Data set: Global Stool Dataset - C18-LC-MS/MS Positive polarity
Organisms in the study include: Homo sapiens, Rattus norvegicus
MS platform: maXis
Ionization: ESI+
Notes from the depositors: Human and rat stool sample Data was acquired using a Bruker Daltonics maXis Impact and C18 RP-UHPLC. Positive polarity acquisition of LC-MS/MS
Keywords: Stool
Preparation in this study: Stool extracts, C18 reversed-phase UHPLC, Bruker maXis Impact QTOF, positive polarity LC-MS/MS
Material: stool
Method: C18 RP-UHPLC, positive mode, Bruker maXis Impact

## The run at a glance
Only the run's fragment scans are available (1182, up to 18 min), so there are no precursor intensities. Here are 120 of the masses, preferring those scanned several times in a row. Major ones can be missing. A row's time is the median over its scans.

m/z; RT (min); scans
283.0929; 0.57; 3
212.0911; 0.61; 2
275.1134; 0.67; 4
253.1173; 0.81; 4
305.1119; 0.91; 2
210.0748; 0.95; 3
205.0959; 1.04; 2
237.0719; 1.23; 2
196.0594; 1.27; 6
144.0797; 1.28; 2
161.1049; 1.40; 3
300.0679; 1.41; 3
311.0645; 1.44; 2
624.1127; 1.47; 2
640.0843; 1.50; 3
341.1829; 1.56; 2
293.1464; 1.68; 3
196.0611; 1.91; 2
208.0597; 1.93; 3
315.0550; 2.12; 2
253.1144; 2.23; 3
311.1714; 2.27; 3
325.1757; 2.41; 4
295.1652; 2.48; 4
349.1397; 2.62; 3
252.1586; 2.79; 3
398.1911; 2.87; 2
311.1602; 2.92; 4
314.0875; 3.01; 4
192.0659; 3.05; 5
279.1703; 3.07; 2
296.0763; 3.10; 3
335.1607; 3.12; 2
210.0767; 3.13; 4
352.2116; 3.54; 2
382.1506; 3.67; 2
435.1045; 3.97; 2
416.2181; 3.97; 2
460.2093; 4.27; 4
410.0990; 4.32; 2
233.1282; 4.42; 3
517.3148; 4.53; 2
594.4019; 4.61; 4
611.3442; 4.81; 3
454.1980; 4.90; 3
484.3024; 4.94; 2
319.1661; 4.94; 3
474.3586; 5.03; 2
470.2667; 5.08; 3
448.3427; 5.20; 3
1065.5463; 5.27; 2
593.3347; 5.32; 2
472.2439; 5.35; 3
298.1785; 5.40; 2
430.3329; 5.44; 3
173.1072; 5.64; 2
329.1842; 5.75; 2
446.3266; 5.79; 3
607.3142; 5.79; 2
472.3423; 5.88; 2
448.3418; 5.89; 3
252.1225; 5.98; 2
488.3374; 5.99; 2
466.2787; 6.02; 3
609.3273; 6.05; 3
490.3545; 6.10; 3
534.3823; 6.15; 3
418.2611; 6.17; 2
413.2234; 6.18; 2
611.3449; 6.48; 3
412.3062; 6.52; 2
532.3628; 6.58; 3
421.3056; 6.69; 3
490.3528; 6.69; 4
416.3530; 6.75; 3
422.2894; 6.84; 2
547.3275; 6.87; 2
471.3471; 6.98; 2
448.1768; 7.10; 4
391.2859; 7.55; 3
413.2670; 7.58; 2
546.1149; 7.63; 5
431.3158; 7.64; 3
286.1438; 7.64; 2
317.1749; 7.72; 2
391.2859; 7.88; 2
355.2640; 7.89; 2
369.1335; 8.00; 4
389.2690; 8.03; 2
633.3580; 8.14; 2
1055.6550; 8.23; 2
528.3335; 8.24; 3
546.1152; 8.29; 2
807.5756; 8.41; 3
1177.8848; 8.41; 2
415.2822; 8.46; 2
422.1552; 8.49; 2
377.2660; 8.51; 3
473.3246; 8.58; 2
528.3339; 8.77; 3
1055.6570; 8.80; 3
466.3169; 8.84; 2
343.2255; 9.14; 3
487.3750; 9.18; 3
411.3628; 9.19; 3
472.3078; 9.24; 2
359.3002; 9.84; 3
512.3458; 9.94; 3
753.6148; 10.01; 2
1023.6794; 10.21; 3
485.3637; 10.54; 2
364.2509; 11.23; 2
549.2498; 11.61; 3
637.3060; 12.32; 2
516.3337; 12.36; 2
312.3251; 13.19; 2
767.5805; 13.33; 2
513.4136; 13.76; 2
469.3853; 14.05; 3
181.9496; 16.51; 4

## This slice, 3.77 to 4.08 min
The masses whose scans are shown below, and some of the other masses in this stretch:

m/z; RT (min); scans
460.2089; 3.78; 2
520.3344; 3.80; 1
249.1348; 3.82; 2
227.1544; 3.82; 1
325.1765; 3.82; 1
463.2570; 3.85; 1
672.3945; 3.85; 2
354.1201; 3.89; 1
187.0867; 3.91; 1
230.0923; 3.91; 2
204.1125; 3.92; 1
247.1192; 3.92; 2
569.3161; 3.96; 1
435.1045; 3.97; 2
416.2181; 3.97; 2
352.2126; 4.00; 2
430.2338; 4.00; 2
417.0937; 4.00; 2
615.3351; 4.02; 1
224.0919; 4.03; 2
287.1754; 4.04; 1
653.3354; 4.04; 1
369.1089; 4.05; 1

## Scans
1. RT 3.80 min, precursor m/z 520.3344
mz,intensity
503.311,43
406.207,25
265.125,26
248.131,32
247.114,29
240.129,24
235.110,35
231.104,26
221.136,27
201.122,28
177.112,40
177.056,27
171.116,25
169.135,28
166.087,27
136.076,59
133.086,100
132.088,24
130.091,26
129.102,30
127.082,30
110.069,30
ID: Best ion formula, uncertain: C22H50NO12+. This scan alone may not settle the call.

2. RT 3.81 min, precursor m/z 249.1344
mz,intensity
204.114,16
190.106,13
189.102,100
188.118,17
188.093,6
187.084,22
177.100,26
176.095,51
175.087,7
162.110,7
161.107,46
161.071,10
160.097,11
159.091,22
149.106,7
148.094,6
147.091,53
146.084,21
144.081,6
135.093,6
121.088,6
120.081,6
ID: Best ion formula, uncertain: C15H18N2Na+. Another ion of the same compound would help confirm this. Much of the strong signal is not assigned to this ion.

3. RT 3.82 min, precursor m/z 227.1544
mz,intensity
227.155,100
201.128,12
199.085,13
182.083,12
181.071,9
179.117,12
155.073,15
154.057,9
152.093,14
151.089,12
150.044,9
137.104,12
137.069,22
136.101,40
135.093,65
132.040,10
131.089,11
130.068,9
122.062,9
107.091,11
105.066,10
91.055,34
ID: Likely formula C15H18N2 ([M+H]+, ion C15H19N2+).

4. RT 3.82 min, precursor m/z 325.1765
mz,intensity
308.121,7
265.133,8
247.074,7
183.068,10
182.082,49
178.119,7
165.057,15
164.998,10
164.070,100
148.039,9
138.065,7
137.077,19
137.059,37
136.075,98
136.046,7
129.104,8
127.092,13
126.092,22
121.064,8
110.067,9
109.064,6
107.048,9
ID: Best ion formula, uncertain: C19H26NaO3+. Another ion of the same compound would help confirm this. Much of the strong signal is not assigned to this ion.

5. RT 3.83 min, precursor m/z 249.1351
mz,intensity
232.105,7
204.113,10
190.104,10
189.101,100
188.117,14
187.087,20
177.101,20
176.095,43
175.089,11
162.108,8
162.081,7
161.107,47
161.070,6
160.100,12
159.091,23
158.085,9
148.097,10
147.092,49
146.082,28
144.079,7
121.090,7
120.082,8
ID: Appears at about the same time as scan 3, and together they fit one molecule, C15H18N2, as [M+H]+ there and [M+Na]+ here. The ion is then C15H18N2Na+.

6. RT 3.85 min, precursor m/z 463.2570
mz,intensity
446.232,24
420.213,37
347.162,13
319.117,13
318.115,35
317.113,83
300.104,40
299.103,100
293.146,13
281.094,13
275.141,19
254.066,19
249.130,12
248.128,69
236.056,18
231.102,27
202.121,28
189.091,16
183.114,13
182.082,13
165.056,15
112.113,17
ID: Likely formula C23H34N4O6 ([M+H]+, ion C23H35N4O6+). This scan alone may not settle the call. Confidence 0.71.
Fragment ions:
112.113 C7H14N+
165.056 C9H9O3+
182.082 C9H12NO3+
183.114 C9H15N2O2+
189.091 C12H13O2+
202.121 C13H16NO+
231.102 C14H15O3+
236.056 C11H10NO5+
248.128 C14H18NO3+
254.066 C11H12NO6+
293.146 C10H21N4O6+
317.113 C16H17N2O5+
420.213 C21H30N3O6+

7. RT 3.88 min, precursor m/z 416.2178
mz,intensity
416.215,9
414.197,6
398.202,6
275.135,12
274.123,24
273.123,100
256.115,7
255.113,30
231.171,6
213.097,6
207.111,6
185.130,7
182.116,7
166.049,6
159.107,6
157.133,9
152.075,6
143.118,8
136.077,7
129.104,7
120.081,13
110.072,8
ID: Best ion formula, uncertain: C22H30N3O5+. Confidence 0.57.
Fragment ions:
110.072 C5H8N3+
120.081 C8H10N+
136.077 C8H10NO+
143.118 C7H15N2O+
157.133 C8H17N2O+
166.049 C8H8NO3+
182.116 C10H16NO2+
207.111 C11H15N2O2+
231.171 C11H23N2O3+
255.113 C15H15N2O2+
273.123 C15H17N2O3+
274.123 C19H16NO+
416.215 C22H30N3O5+ precursor

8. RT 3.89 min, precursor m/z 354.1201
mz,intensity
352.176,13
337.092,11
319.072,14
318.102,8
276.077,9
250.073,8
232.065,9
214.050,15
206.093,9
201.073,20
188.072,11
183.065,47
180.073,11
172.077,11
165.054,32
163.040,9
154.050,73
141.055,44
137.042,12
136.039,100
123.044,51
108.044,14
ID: Best ion formula, uncertain: C17H18FN3NaO3+. Another ion of the same compound would help confirm this. Confidence 0.66.
Fragment ions:
141.055 C7H9O3+
154.050 C7H8NO3+
163.040 C9H7O3+
165.054 C9H9O3+
180.073 C6H11N3NaO2+
188.072 C8H11FNO3+
214.050 C12H8NO3+

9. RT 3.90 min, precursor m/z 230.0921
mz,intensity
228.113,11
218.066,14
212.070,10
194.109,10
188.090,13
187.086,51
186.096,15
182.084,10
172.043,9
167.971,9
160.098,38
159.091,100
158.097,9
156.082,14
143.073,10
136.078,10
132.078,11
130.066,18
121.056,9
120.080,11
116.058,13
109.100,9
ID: Likely formula C12H11N3O2 ([M+H]+, ion C12H12N3O2+). Confidence 0.81.
Fragment ions:
120.080 C8H10N+
130.066 C9H8N+
158.097 C11H12N+
159.091 C10H11N2+
187.086 C11H11N2O+

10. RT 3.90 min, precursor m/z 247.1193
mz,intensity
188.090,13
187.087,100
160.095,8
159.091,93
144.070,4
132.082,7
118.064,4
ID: Comes out with scan 9, and the two masses fit one molecule, C12H11N3O2, as [M+H]+ there and [M+NH4]+ here. That would make the ion C12H15N4O2+.
Fragment ions:
118.064 C8H8N+
132.082 C9H10N+
159.091 C10H11N2+
187.087 C11H11N2O+

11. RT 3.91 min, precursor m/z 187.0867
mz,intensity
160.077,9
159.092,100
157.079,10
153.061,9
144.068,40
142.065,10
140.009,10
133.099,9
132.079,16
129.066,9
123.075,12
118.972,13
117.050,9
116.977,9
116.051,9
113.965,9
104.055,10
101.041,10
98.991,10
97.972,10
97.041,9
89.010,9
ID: Likely formula C11H10N2O ([M+H]+, ion C11H11N2O+). Confidence 0.83.
Fragment ions:
132.079 C9H10N+
142.065 C10H8N+
159.092 C10H11N2+

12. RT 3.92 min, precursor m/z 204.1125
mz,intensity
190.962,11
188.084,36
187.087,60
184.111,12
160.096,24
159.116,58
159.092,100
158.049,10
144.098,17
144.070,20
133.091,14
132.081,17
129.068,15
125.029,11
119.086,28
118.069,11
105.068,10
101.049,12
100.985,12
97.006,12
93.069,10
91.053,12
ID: Appears at about the same time as scan 11, and the two masses fit one molecule, C11H10N2O, as [M+H]+ there and [M+NH4]+ here. So this ion is probably C11H14N3O+.

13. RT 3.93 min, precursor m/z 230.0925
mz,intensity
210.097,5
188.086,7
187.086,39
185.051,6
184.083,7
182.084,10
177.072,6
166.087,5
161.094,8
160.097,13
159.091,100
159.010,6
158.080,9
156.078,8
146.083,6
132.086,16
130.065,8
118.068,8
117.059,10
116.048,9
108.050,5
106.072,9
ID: Likely formula C12H11N3O2 ([M+H]+, ion C12H12N3O2+). Confidence 0.83.
Fragment ions:
116.048 C8H6N+
130.065 C9H8N+
159.091 C10H11N2+
187.086 C11H11N2O+

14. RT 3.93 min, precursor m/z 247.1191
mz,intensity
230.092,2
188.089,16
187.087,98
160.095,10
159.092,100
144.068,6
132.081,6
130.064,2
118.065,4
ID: Comes out with scan 9, and the two masses fit one molecule, C12H11N3O2, as [M+H]+ there and [M+NH4]+ here. So this ion is probably C12H15N4O2+.
Fragment ions:
118.065 C8H8N+
130.064 C9H8N+
132.081 C9H10N+
159.092 C10H11N2+
187.087 C11H11N2O+
230.092 C12H12N3O2+

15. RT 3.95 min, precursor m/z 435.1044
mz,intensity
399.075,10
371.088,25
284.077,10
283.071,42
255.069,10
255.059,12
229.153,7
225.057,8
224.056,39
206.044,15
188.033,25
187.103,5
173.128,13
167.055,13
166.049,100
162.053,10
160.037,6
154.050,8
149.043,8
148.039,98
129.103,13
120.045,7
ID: Likely formula C19H18N2O10 ([M+H]+, ion C19H19N2O10+). Confidence 0.72.
Fragment ions:
120.045 C7H6NO+
148.039 C8H6NO2+
154.050 C7H8NO3+
166.049 C8H8NO3+
188.033 C10H6NO3+
206.044 C10H8NO4+
224.056 C10H10NO5+
255.059 C10H11N2O6+
283.071 C15H11N2O4+
371.088 C18H15N2O7+

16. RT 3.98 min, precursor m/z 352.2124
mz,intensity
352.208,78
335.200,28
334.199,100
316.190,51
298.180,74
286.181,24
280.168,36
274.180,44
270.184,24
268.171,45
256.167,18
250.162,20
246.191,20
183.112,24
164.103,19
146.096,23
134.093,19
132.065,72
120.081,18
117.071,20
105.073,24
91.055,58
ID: Likely formula C19H29NO5 ([M+H]+, ion C19H30NO5+). Confidence 0.84.
Fragment ions:
91.055 C7H7+
120.081 C8H10N+
132.065 C5H10NO3+
146.096 C10H12N+
268.171 C18H22NO+
270.184 C18H24NO+
274.180 C17H24NO2+
280.168 C19H22NO+
286.181 C18H24NO2+
298.180 C19H24NO2+
316.190 C19H26NO3+
334.199 C19H28NO4+
352.208 C19H30NO5+ precursor

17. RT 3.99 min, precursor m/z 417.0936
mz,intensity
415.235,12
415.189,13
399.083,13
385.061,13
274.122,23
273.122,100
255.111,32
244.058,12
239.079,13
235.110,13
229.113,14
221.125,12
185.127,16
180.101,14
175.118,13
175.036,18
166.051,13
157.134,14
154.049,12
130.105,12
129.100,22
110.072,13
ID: Best ion formula, uncertain: C19H17N2O9+. Another ion of the same compound would help confirm this.

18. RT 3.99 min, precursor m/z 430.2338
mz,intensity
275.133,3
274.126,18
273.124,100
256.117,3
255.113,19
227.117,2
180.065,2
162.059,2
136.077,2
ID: Likely formula C23H31N3O5 ([M+H]+, ion C23H32N3O5+). Confidence 0.72.
Fragment ions:
255.113 C15H15N2O2+
273.124 C15H17N2O3+

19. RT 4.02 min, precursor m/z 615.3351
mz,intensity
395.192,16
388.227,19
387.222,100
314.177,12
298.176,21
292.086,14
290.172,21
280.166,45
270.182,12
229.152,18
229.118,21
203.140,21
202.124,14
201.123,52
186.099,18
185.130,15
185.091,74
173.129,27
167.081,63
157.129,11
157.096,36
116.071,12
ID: Likely formula C27H46N6O10 ([M+H]+, ion C27H47N6O10+). Confidence 0.94.
Fragment ions:
116.071 C5H10NO2+
157.096 C7H13N2O2+
167.081 C8H11N2O2+
173.129 C8H17N2O2+
185.091 C8H13N2O3+
186.099 C6H12N5O2+
201.123 C9H17N2O3+
203.140 C9H19N2O3+
280.166 C14H22N3O3+
298.176 C14H24N3O4+

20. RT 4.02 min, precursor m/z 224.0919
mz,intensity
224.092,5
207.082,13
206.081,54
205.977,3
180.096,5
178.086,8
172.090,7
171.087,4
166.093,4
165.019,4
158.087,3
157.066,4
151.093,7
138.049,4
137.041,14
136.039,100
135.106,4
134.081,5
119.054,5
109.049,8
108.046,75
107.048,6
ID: Likely formula C11H13NO4 ([M+H]+, ion C11H14NO4+). This scan alone may not settle the call. Confidence 0.93.
Fragment ions:
107.048 C7H7O+
136.039 C7H6NO2+
178.086 C10H12NO2+
206.081 C11H12NO3+
224.092 C11H14NO4+ precursor
Possible structures for C11H13NO4 [M+H]+ (probability):
5-(butanoylamino)-2-hydroxybenzoic acid, CCCC(=O)Nc1ccc(O)c(C(=O)O)c1 (42%)
2-hydroxy-5-(2-methylpropanoylamino)benzoic acid, CC(C)C(=O)Nc1ccc(O)c(C(=O)O)c1 (7%)
other (51%)

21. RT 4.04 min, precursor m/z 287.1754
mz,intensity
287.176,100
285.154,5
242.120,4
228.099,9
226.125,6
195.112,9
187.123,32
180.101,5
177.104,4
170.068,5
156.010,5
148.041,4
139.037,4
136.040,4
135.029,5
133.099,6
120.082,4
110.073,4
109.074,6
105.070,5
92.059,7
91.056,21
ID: Likely formula C17H22N2O2 ([M+H]+, ion C17H23N2O2+).

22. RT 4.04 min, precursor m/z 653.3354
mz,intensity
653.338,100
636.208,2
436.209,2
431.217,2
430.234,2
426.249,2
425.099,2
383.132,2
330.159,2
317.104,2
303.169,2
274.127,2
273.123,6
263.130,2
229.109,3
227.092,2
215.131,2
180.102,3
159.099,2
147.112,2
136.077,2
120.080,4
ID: Low-mass fragments fit 147.112 C6H15N2O2+, 136.077 C8H10NO+. Often a marker: 136.077 (tyrosine immonium); isomers are possible.

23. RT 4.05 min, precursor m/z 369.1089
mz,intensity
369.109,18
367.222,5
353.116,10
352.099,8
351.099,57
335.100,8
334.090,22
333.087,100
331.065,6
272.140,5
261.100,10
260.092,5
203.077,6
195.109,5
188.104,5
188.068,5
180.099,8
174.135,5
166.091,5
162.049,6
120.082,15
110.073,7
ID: Best ion formula, uncertain: C19H17N2O6+. Confidence 0.58.
Fragment ions:
260.092 C14H14NO4+
333.087 C19H13N2O4+
351.099 C19H15N2O5+
369.109 C19H17N2O6+ precursor
Possible structures for C19H16N2O6 [M+H]+ (probability):
CCc1cc(-c2n[nH]c(C(=O)O)c2-c2ccc3c(c2)OCO3)c(O)cc1O (38%)
other (62%)

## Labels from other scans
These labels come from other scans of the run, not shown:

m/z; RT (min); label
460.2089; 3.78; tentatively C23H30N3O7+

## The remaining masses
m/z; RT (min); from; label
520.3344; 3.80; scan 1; tentatively C22H50NO12+
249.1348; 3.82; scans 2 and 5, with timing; probably [M+Na]+ of the molecule that gives 227.1544 (C15H18N2)
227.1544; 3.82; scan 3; probably C15H18N2 [M+H]+
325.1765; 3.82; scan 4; tentatively C19H26NaO3+ (the spectrum may be mixed)
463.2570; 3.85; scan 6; probably C23H34N4O6 [M+H]+
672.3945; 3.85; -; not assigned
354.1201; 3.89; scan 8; tentatively C17H18FN3NaO3+
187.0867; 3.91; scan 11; probably C11H10N2O [M+H]+
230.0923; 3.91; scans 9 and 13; probably C12H11N3O2 [M+H]+
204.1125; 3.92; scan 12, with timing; probably [M+NH4]+ of the molecule that gives 187.0867 (C11H10N2O)
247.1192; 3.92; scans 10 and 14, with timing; probably [M+NH4]+ of the molecule that gives 230.0923 (C12H11N3O2)
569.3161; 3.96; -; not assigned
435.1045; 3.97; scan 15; probably C19H18N2O10 [M+H]+
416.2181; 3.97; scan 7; tentatively C22H30N3O5+
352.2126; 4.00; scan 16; probably C19H29NO5 [M+H]+
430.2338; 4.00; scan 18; probably C23H31N3O5 [M+H]+
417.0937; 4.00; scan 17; tentatively C19H17N2O9+
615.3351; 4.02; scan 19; probably C27H46N6O10 [M+H]+
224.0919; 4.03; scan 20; probably C11H13NO4 [M+H]+
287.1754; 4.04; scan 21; probably C17H22N2O2 [M+H]+
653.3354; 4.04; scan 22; not assigned
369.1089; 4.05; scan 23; tentatively C19H17N2O6+

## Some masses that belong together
- At 3.82 min, 2 masses probably come from one molecule, C15H18N2: 227.1544 [M+H]+ and 249.1348 [M+Na]+.
- At 3.91 min, 2 masses probably come from one molecule, C11H10N2O: 187.0867 [M+H]+ and 204.1125 [M+NH4]+.
- At 3.91 min, 2 masses probably come from one molecule, C12H11N3O2: 230.0923 [M+H]+ and 247.1192 [M+NH4]+.